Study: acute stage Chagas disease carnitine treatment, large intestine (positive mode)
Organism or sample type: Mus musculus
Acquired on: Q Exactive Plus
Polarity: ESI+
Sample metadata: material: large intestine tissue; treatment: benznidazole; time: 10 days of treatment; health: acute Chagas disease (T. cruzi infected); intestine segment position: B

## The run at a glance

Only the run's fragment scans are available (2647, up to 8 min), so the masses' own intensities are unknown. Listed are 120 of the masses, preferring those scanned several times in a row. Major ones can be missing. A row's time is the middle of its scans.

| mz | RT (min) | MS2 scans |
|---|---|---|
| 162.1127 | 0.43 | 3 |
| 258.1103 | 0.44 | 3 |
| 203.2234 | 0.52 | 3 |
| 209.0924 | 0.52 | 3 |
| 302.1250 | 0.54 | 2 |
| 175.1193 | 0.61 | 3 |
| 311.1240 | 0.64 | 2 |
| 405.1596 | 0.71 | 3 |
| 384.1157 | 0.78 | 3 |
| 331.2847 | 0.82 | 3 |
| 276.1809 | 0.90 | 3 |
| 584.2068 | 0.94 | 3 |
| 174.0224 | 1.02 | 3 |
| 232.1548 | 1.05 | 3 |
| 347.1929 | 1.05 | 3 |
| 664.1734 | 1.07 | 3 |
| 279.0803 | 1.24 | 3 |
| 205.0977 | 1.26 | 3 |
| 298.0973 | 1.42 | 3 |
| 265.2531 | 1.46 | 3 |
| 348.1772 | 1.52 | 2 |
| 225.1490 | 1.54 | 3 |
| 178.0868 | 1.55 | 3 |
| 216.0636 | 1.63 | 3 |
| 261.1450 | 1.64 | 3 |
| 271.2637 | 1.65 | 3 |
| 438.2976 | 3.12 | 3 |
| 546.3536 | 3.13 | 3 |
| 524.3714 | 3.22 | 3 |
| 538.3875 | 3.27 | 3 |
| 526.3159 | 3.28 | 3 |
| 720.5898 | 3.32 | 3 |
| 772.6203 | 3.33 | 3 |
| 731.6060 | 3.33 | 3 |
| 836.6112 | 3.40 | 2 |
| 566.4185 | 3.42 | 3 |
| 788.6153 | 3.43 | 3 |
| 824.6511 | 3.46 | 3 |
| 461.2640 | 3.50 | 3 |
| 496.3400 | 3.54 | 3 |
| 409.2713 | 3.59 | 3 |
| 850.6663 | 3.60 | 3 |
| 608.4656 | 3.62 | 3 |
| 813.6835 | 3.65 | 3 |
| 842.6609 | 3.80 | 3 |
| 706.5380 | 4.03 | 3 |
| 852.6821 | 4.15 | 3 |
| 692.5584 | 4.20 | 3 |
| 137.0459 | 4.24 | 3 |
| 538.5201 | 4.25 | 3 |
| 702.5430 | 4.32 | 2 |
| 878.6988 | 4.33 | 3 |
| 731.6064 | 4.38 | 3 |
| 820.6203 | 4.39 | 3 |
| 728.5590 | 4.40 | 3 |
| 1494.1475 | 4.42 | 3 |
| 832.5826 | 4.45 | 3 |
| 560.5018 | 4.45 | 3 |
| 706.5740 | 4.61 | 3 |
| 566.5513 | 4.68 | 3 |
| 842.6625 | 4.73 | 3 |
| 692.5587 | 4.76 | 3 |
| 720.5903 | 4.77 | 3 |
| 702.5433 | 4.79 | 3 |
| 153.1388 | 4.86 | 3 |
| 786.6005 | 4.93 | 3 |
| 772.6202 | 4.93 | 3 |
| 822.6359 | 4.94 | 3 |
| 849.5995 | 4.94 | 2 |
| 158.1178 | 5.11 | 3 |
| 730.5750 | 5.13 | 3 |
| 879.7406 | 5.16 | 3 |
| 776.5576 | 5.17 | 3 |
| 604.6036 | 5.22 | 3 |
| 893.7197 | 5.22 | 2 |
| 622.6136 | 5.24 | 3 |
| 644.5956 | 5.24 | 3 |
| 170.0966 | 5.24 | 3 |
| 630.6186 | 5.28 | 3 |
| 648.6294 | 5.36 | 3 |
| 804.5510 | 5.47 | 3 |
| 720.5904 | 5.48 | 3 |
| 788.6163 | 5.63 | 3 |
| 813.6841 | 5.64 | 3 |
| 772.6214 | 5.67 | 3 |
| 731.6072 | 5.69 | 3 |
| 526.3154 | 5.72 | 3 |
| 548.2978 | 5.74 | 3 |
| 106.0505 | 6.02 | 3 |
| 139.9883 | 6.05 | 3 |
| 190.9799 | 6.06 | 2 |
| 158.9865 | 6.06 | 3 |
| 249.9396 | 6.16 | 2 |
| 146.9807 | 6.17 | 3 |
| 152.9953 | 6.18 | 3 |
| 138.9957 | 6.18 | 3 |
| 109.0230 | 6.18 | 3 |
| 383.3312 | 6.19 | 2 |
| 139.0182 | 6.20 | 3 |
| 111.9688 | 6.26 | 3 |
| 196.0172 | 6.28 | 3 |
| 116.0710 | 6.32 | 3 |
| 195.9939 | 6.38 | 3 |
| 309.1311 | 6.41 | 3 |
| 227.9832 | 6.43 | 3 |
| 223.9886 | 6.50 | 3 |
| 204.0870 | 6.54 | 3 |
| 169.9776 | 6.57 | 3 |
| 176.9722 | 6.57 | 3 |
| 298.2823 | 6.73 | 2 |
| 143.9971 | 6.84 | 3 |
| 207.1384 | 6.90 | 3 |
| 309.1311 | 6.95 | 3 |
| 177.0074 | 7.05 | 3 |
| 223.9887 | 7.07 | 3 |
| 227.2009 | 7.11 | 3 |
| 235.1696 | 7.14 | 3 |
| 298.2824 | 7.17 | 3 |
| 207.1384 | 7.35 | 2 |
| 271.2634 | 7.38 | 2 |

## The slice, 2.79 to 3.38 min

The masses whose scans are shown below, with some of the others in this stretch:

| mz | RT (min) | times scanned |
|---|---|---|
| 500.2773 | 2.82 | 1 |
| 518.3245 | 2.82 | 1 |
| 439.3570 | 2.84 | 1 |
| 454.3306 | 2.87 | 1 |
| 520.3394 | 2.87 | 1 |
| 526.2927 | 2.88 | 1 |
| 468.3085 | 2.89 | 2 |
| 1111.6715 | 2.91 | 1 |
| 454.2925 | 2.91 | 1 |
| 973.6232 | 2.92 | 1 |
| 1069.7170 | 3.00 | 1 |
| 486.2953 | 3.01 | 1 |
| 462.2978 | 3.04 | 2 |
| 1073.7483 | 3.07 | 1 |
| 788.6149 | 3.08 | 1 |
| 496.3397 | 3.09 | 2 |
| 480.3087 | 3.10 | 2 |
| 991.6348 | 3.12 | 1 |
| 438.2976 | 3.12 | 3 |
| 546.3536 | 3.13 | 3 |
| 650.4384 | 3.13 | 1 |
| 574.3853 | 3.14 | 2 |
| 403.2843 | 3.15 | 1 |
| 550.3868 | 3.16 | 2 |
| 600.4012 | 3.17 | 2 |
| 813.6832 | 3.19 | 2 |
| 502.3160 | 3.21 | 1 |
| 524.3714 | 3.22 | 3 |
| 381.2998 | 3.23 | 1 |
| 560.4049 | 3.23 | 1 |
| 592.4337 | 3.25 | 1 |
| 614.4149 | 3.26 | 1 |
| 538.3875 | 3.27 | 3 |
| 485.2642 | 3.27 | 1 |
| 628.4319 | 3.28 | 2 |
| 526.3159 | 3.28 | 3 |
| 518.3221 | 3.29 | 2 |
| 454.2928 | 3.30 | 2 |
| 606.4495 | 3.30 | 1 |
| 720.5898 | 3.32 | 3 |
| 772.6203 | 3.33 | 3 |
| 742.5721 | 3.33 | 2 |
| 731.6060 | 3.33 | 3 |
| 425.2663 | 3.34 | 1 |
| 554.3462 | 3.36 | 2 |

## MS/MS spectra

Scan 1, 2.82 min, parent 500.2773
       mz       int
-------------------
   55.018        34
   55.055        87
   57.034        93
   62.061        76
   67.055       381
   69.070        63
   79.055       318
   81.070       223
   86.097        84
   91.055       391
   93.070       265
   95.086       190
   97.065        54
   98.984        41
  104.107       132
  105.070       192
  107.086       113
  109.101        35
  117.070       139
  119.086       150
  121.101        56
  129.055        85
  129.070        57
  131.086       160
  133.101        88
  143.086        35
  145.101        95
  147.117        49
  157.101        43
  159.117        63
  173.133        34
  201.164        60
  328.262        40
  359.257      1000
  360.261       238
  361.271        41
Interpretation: A weak lead: LPC 15:2, C23H44NO7P, [M+Na]+. Another ion of the same compound would help confirm this. Estimated probability 0.72.
Fragment ions:
- 55.055 C4H7+
- 57.034 C3H5O+
- 62.061 C2H8NO+
- 67.055 C5H7+
- 69.070 C5H9+
- 79.055 C6H7+
- 81.070 C6H9+
- 86.097 C5H12N+
- 91.055 C7H7+
- 93.070 C7H9+
- 95.086 C7H11+
- 97.065 C6H9O+
- 104.107 C5H14NO+
- 105.070 C8H9+
- 107.086 C8H11+
- 117.070 C9H9+
- 119.086 C9H11+
- 121.101 C9H13+
- 129.055 C6H9O3+
- 129.070 C10H9+
- 131.086 C10H11+
- 133.101 C10H13+
- 145.101 C11H13+
- 147.117 C11H15+
- 157.101 C12H13+
- 159.117 C12H15+
- 201.164 C15H21+
- 328.262 C20H35NNaO+
- 359.257 C21H36NaO3+
- 361.271 C21H38NaO3+

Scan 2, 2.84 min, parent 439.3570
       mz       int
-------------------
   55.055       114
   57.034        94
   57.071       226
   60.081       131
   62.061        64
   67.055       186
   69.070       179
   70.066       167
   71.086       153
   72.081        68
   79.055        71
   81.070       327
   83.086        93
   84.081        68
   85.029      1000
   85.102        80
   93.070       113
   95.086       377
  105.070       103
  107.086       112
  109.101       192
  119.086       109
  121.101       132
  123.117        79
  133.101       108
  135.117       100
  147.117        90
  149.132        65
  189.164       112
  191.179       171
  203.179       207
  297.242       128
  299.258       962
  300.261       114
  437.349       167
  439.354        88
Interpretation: Fragments with one fitting formula: 149.132 C11H17+, 147.117 C11H15+, 135.117 C10H15+, 133.101 C10H13+, 123.117 C9H15+, 121.101 C9H13+, 119.086 C9H11+, 109.101 C8H13+, 107.086 C8H11+, 105.070 C8H9+, 95.086 C7H11+, 93.070 C7H9+, 85.102 C6H13+, 85.029 C4H5O2+, 84.081 C5H10N+, 83.086 C6H11+, 81.070 C6H9+, 79.055 C6H7+, 72.081 C4H10N+, 71.086 C5H11+, 70.066 C4H8N+, 69.070 C5H9+, 67.055 C5H7+, 62.061 C2H8NO+, 60.081 C3H10N+, 57.071 C4H9+, 57.034 C3H5O+, 55.055 C4H7+. Often a marker: 85.029 (the acylcarnitine marker), 70.066 (proline immonium); isomers are possible.

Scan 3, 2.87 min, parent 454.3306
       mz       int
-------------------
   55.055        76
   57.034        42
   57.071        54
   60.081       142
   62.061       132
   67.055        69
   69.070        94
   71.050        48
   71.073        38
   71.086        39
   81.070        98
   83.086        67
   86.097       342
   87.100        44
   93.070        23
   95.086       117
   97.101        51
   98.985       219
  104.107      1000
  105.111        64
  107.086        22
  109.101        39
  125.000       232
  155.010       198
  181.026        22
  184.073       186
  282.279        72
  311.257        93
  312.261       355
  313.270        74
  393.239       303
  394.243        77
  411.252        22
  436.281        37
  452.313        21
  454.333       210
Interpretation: A weak lead: LPC O-14:0, C22H48NO6P, [M+H]+. Estimated probability 0.67.
Fragment ions:
- 55.055 C4H7+
- 57.034 C3H5O+
- 57.071 C4H9+
- 60.081 C3H10N+
- 62.061 C2H8NO+
- 67.055 C5H7+
- 69.070 C5H9+
- 71.050 C4H7O+
- 81.070 C6H9+
- 83.086 C6H11+
- 86.097 C5H12N+
- 95.086 C7H11+
- 97.101 C7H13+
- 98.985 H4O4P+
- 104.107 C5H14NO+
- 125.000 C2H6O4P+
- 155.010 C3H8O5P+
- 184.073 C5H15NO4P+
- 282.279 C18H36NO+
- 311.257 C19H35O3+
- 454.333 precursor

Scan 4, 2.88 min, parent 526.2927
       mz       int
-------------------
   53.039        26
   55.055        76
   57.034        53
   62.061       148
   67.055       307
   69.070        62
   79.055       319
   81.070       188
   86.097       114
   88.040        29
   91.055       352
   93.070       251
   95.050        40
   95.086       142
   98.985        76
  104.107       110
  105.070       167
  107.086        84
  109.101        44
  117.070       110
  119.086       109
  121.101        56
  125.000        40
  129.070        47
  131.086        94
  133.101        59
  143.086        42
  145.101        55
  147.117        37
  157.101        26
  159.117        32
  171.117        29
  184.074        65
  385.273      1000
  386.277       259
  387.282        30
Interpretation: Ion formula C27H45NO7P+; adduct and structure open. Estimated probability 1.00.
Fragment ions:
- 55.055 C4H7+
- 57.034 C3H5O+
- 62.061 C2H8NO+
- 67.055 C5H7+
- 69.070 C5H9+
- 79.055 C6H7+
- 81.070 C6H9+
- 86.097 C5H12N+
- 91.055 C7H7+
- 93.070 C7H9+
- 95.086 C7H11+
- 98.985 H4O4P+
- 104.107 C5H14NO+
- 105.070 C8H9+
- 107.086 C8H11+
- 109.101 C8H13+
- 117.070 C9H9+
- 119.086 C9H11+
- 121.101 C9H13+
- 125.000 C2H6O4P+
- 129.070 C10H9+
- 131.086 C10H11+
- 133.101 C10H13+
- 143.086 C11H11+
- 145.101 C11H13+
- 184.074 C5H15NO4P+

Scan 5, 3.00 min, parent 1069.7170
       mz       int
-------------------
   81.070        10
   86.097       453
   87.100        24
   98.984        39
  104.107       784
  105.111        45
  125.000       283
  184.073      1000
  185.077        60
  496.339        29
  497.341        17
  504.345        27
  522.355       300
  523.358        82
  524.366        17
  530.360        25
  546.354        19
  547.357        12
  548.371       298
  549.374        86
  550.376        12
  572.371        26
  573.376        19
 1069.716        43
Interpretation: Probably LPC 18:0, C26H54NO7P, as [2M+Na]+. Another ion of the same compound would help confirm this. Estimated probability 0.83.
Fragment ions:
- 86.097 C5H12N+
- 104.107 C5H14NO+
- 1069.716 precursor

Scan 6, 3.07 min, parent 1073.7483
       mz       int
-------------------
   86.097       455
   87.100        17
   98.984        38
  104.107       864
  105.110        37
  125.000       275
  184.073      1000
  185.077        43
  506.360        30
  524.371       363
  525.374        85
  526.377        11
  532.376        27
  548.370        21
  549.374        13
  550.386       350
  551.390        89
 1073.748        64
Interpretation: Fragments with one fitting formula: 104.107 C5H14NO+, 86.097 C5H12N+. Often a marker: 104.107 (choline); isomers are possible.

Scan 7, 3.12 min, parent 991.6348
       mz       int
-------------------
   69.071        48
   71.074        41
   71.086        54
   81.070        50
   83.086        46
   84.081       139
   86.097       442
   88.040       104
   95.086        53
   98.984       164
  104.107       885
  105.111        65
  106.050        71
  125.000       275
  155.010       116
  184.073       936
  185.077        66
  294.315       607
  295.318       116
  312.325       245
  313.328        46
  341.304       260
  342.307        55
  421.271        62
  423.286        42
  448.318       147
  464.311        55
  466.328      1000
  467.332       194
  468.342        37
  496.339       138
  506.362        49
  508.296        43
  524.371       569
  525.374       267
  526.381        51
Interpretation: Fragments with one fitting formula: 106.050 C3H8NO3+, 104.107 C5H14NO+, 95.086 C7H11+, 88.040 C3H6NO2+, 86.097 C5H12N+, 84.081 C5H10N+, 81.070 C6H9+, 71.086 C5H11+. Often a marker: 104.107 (choline); isomers are possible.

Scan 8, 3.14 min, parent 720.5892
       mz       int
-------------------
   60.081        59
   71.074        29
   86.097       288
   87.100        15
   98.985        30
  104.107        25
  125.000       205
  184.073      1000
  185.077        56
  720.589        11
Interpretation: Level 3: PC O-32:0 | C40H82NO7P | [M+H]+.
Fragment ions:
- 60.081 C3H10N+
- 86.097 C5H12N+
- 125.000 C2H6O4P+
- 184.073 C5H15NO4P+
- 720.589 precursor

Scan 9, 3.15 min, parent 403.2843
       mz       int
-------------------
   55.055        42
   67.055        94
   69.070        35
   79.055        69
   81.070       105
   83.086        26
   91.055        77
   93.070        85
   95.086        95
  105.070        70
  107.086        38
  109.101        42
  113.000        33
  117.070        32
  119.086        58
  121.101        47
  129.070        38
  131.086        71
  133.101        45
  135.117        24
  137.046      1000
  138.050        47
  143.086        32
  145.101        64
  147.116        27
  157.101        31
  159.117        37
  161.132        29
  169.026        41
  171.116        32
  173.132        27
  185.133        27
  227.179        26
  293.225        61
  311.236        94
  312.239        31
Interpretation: Fragments with one fitting formula: 145.101 C11H13+, 131.086 C10H11+, 119.086 C9H11+, 105.070 C8H9+, 95.086 C7H11+, 93.070 C7H9+, 91.055 C7H7+, 81.070 C6H9+, 79.055 C6H7+, 67.055 C5H7+.

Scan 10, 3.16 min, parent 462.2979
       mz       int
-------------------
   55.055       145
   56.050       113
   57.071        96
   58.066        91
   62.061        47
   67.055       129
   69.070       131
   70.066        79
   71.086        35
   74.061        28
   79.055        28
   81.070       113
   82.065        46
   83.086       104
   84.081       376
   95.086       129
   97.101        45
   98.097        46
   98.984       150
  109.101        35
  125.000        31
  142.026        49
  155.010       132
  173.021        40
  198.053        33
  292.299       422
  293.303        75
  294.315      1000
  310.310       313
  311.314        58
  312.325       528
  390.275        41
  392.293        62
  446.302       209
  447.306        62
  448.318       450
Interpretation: A weak lead: LPE 18:1, C23H46NO7P, [M+H-H2O]+. Estimated probability 0.54.
Fragment ions:
- 55.055 C4H7+
- 56.050 C3H6N+
- 57.071 C4H9+
- 58.066 C3H8N+
- 62.061 C2H8NO+
- 67.055 C5H7+
- 69.070 C5H9+
- 70.066 C4H8N+
- 81.070 C6H9+
- 82.065 C5H8N+
- 83.086 C6H11+
- 84.081 C5H10N+
- 95.086 C7H11+
- 97.101 C7H13+
- 98.097 C6H12N+
- 98.984 H4O4P+
- 142.026 C2H9NO4P+
- 155.010 C3H8O5P+
- 173.021 C3H10O6P+
- 292.299 C20H38N+
- 294.315 C20H40N+
- 310.310 C20H40NO+
- 312.325 C20H42NO+
- 392.293 C20H43NO4P+

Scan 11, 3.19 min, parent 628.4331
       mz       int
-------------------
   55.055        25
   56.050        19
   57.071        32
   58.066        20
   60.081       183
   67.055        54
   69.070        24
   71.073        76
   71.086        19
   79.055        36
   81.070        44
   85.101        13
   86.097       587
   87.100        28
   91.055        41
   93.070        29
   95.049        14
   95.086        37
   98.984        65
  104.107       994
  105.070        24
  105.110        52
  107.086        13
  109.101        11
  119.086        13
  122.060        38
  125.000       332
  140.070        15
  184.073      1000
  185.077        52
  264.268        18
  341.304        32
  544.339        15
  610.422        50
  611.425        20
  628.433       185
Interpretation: A weak lead: LPC 26:4, C34H62NO7P, [M+H]+. Estimated probability 0.60.
Fragment ions:
- 60.081 C3H10N+
- 67.055 C5H7+
- 81.070 C6H9+
- 86.097 C5H12N+
- 91.055 C7H7+
- 98.984 H4O4P+
- 104.107 C5H14NO+
- 125.000 C2H6O4P+
- 184.073 C5H15NO4P+
- 610.422 C34H61NO6P+
- 628.433 precursor

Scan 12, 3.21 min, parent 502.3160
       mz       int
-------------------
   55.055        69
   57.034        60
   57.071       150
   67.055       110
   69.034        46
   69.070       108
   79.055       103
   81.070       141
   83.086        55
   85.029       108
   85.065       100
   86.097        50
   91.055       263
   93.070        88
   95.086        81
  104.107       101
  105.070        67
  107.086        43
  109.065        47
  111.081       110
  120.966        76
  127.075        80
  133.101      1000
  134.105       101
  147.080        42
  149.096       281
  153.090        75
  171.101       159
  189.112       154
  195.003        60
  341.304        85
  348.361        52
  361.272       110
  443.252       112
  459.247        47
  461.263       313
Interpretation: [M+NH4]+ of C29H40O6, probably CCCc1ccc(C2OC(C(O)CO)C3OC(c4ccc(CCC)cc4)OC(CCC)C3O2)cc1. Estimated probability 0.78.
Fragment ions:
- 55.055 C4H7+
- 57.034 C3H5O+
- 57.071 C4H9+
- 67.055 C5H7+
- 69.034 C4H5O+
- 69.070 C5H9+
- 79.055 C6H7+
- 81.070 C6H9+
- 83.086 C6H11+
- 85.029 C4H5O2+
- 85.065 C5H9O+
- 91.055 C7H7+ benzyl/tropylium
- 93.070 C7H9+
- 95.086 C7H11+
- 105.070 C8H9+
- 107.086 C8H11+
- 109.065 C7H9O+
- 111.081 C7H11O+
- 127.075 C7H11O2+
- 133.101 C10H13+
- 147.080 C10H11O+
- 149.096 C10H13O+
- 153.090 C9H13O2+
- 171.101 C9H15O3+
- 189.112 C9H17O4+
Candidates for C29H40O6 [M+NH4]+, with the chance of each:
- CCCc1ccc(C2OC(C(O)CO)C3OC(c4ccc(CCC)cc4)OC(CCC)C3O2)cc1 (0.78)
- other (0.22)

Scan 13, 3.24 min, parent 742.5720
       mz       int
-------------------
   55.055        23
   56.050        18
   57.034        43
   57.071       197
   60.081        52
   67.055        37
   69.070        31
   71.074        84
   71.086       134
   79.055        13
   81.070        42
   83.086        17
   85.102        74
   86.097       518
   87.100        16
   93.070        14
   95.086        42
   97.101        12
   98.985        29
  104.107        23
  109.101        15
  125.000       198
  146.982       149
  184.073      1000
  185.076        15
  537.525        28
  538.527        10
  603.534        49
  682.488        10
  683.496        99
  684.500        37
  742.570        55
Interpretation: Comes out with scan 8, and together they fit one molecule, C40H82NO7P, as [M+H]+ there and [M+Na]+ here. So this ion is probably C40H82NNaO7P+.
Fragment ions:
- 57.034 C3H5O+
- 57.071 C4H9+
- 60.081 C3H10N+
- 71.086 C5H11+
- 81.070 C6H9+
- 85.102 C6H13+
- 86.097 C5H12N+
- 95.086 C7H11+
- 146.982 C2H5NaO4P+
- 742.570 precursor

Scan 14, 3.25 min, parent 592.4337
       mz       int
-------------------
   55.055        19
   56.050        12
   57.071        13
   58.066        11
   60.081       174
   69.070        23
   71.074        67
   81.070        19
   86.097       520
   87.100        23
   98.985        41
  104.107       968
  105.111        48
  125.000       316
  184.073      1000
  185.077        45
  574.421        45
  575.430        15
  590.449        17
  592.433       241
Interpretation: Level 3: LPC 23:1 | C31H62NO7P | [M+H]+. The chain is known only by its carbons and double bonds.
Fragment ions:
- 60.081 C3H10N+
- 86.097 C5H12N+
- 98.985 H4O4P+
- 104.107 C5H14NO+
- 125.000 C2H6O4P+
- 184.073 C5H15NO4P+
- 574.421 C31H61NO6P+
- 592.433 precursor

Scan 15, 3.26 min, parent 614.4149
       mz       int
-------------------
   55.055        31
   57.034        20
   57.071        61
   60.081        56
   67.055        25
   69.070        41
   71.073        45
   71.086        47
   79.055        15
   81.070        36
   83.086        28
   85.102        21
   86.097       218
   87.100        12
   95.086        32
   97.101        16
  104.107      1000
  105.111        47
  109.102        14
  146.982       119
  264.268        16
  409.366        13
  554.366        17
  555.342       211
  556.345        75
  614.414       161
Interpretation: Elutes with scan 14, and the two masses fit one molecule, C31H62NO7P, as [M+H]+ there and [M+Na]+ here. A weak lead: LPC 23:1, C31H62NO7P, [M+Na]+. Estimated probability 0.52.
Fragment ions:
- 57.071 C4H9+
- 60.081 C3H10N+
- 69.070 C5H9+
- 71.086 C5H11+
- 86.097 C5H12N+
- 104.107 C5H14NO+
- 146.982 C2H5NaO4P+
- 555.342 C28H53NaO7P+
- 614.414 precursor

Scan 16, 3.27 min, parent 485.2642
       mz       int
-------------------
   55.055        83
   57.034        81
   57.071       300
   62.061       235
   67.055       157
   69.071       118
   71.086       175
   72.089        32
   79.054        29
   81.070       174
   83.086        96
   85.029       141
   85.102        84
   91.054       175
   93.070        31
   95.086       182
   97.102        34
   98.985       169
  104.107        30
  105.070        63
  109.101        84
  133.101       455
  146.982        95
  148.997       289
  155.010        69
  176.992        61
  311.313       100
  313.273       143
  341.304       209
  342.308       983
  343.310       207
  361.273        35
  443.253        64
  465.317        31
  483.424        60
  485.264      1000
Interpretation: Likely formula C23H43O7P ([M+Na]+, ion C23H43NaO7P+). This scan alone may not settle the call. Estimated probability 0.71.
Fragment ions:
- 55.055 C4H7+
- 57.034 C3H5O+
- 57.071 C4H9+
- 67.055 C5H7+
- 69.071 C5H9+
- 71.086 C5H11+
- 81.070 C6H9+
- 83.086 C6H11+
- 85.029 C4H5O2+
- 85.102 C6H13+
- 91.054 C7H7+
- 95.086 C7H11+
- 105.070 C8H9+
- 109.101 C8H13+
- 133.101 C10H13+
- 146.982 C2H5NaO4P+
- 148.997 C2H7NaO4P+
- 176.992 C3H7NaO5P+
- 313.273 C19H37O3+
- 341.304 C21H41O3+
- 443.253 C21H41NaO6P+
- 485.264 precursor
Candidates for C23H43O7P [M+Na]+, with the chance of each:
- CCCCCC=CCC=CCCCCCCCC(=O)OCC(O)COP(=O)(O)OCC (0.32)
- other (0.68)

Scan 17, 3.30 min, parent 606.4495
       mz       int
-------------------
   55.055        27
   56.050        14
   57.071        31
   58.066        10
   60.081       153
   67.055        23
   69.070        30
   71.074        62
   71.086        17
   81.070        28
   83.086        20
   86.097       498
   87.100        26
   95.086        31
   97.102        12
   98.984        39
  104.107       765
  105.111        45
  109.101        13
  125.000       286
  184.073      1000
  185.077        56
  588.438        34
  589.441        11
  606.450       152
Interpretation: [M+H]+ of LPC 24:1, C32H64NO7P (rule-based lipid annotation).
Fragment ions:
- 60.081 C3H10N+
- 86.097 C5H12N+
- 104.107 C5H14NO+
- 125.000 C2H6O4P+
- 184.073 C5H15NO4P+
- 606.450 precursor

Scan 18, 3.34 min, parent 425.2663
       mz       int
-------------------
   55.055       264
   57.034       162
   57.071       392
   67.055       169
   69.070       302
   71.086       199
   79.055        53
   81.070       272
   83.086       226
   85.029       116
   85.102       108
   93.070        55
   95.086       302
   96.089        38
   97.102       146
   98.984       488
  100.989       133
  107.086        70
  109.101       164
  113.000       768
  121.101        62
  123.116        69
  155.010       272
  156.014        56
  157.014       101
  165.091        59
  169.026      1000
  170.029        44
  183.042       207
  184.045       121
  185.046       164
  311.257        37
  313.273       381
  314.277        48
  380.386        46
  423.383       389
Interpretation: Tentatively CCCCCCCCCCCCCCCC(=O)OCC(O)COP(=O)(O)OC or a related isomer (C20H41O7P, [M+H]+). Estimated probability 0.63.
Fragment ions:
- 55.055 C4H7+
- 57.034 C3H5O+
- 57.071 C4H9+
- 67.055 C5H7+
- 69.070 C5H9+
- 71.086 C5H11+
- 79.055 C6H7+
- 81.070 C6H9+
- 83.086 C6H11+
- 85.029 C4H5O2+
- 85.102 C6H13+
- 93.070 C7H9+
- 95.086 C7H11+
- 97.102 C7H13+
- 98.984 H4O4P+
- 107.086 C8H11+
- 109.101 C8H13+
- 113.000 CH6O4P+
- 121.101 C9H13+
- 123.116 C9H15+
- 155.010 C3H8O5P+
- 165.091 C10H13O2+
- 169.026 C4H10O5P+
- 183.042 C5H12O5P+
- 313.273 C19H37O3+

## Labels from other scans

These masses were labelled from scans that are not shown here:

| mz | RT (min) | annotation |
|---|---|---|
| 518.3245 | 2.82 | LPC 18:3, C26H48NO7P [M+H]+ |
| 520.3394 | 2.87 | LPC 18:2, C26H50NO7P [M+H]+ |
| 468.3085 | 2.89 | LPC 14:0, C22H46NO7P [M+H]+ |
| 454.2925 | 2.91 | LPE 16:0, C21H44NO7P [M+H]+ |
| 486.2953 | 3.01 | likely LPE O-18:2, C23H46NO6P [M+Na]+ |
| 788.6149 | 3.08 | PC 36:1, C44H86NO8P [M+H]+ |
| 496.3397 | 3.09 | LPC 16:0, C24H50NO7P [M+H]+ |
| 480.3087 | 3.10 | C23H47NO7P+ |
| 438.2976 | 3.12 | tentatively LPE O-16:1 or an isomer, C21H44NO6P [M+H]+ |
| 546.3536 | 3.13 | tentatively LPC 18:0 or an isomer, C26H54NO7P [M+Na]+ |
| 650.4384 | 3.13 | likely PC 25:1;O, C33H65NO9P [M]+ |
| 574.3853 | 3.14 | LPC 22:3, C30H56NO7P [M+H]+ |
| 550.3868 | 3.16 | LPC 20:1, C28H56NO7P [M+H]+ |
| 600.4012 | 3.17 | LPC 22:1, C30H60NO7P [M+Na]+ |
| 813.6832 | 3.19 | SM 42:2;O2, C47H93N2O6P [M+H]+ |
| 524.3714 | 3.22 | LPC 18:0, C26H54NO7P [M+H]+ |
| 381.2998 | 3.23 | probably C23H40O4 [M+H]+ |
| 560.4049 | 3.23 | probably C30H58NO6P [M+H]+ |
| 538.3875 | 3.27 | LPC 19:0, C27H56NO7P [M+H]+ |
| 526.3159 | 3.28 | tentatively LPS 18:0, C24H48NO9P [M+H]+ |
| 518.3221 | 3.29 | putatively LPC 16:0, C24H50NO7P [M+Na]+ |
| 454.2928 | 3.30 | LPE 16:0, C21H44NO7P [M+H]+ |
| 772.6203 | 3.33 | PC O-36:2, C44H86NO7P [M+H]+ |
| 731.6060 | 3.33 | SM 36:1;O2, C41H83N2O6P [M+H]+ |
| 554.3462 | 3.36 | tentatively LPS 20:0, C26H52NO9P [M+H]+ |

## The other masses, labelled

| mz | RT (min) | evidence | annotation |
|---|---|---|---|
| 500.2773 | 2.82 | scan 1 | tentatively LPC 15:2, C23H44NO7P [M+Na]+ |
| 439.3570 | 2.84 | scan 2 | unknown |
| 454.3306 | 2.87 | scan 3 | tentatively LPC O-14:0, C22H48NO6P [M+H]+ |
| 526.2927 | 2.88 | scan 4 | C27H45NO7P+ |
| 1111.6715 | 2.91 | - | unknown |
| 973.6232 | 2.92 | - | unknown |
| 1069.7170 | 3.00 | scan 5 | likely LPC 18:0, C26H54NO7P [2M+Na]+ |
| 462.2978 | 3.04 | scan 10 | tentatively LPE 18:1, C23H46NO7P [M+H-H2O]+ |
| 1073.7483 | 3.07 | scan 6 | unknown |
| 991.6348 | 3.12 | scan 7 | unknown |
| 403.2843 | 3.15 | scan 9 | unknown |
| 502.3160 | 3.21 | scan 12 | likely CCCc1ccc(C2OC(C(O)CO)C3OC(c4ccc(CCC)cc4)OC(CCC)C3O2)cc1, C29H40O6 [M+NH4]+ |
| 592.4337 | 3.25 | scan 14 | LPC 23:1, C31H62NO7P [M+H]+ |
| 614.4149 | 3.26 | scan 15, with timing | probably [M+Na]+ of the molecule that gives 592.4337 (LPC 23:1) |
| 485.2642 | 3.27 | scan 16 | probably C23H43O7P [M+Na]+ |
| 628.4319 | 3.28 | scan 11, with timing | tentatively LPC 26:4, C34H62NO7P [M+H]+, though it may just be [M+Na]+ of the molecule that gives 606.4495 (LPC 24:1) |
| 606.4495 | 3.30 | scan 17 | LPC 24:1, C32H64NO7P [M+H]+ |
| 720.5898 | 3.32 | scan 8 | PC O-32:0, C40H82NO7P [M+H]+ |
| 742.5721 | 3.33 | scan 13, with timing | probably [M+Na]+ of the molecule that gives 720.5898 (PC O-32:0) |
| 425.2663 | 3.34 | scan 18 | tentatively CCCCCCCCCCCCCCCC(=O)OCC(O)COP(=O)(O)OC or an isomer, C20H41O7P [M+H]+ |

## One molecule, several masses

- At 3.25 min, 2 masses probably come from one molecule, LPC 23:1 (C31H62NO7P): 592.4337 [M+H]+ and 614.4149 [M+Na]+.
- At 3.32 min, 2 masses probably come from one molecule, PC O-32:0 (C40H82NO7P): 720.5898 [M+H]+ and 742.5721 [M+Na]+.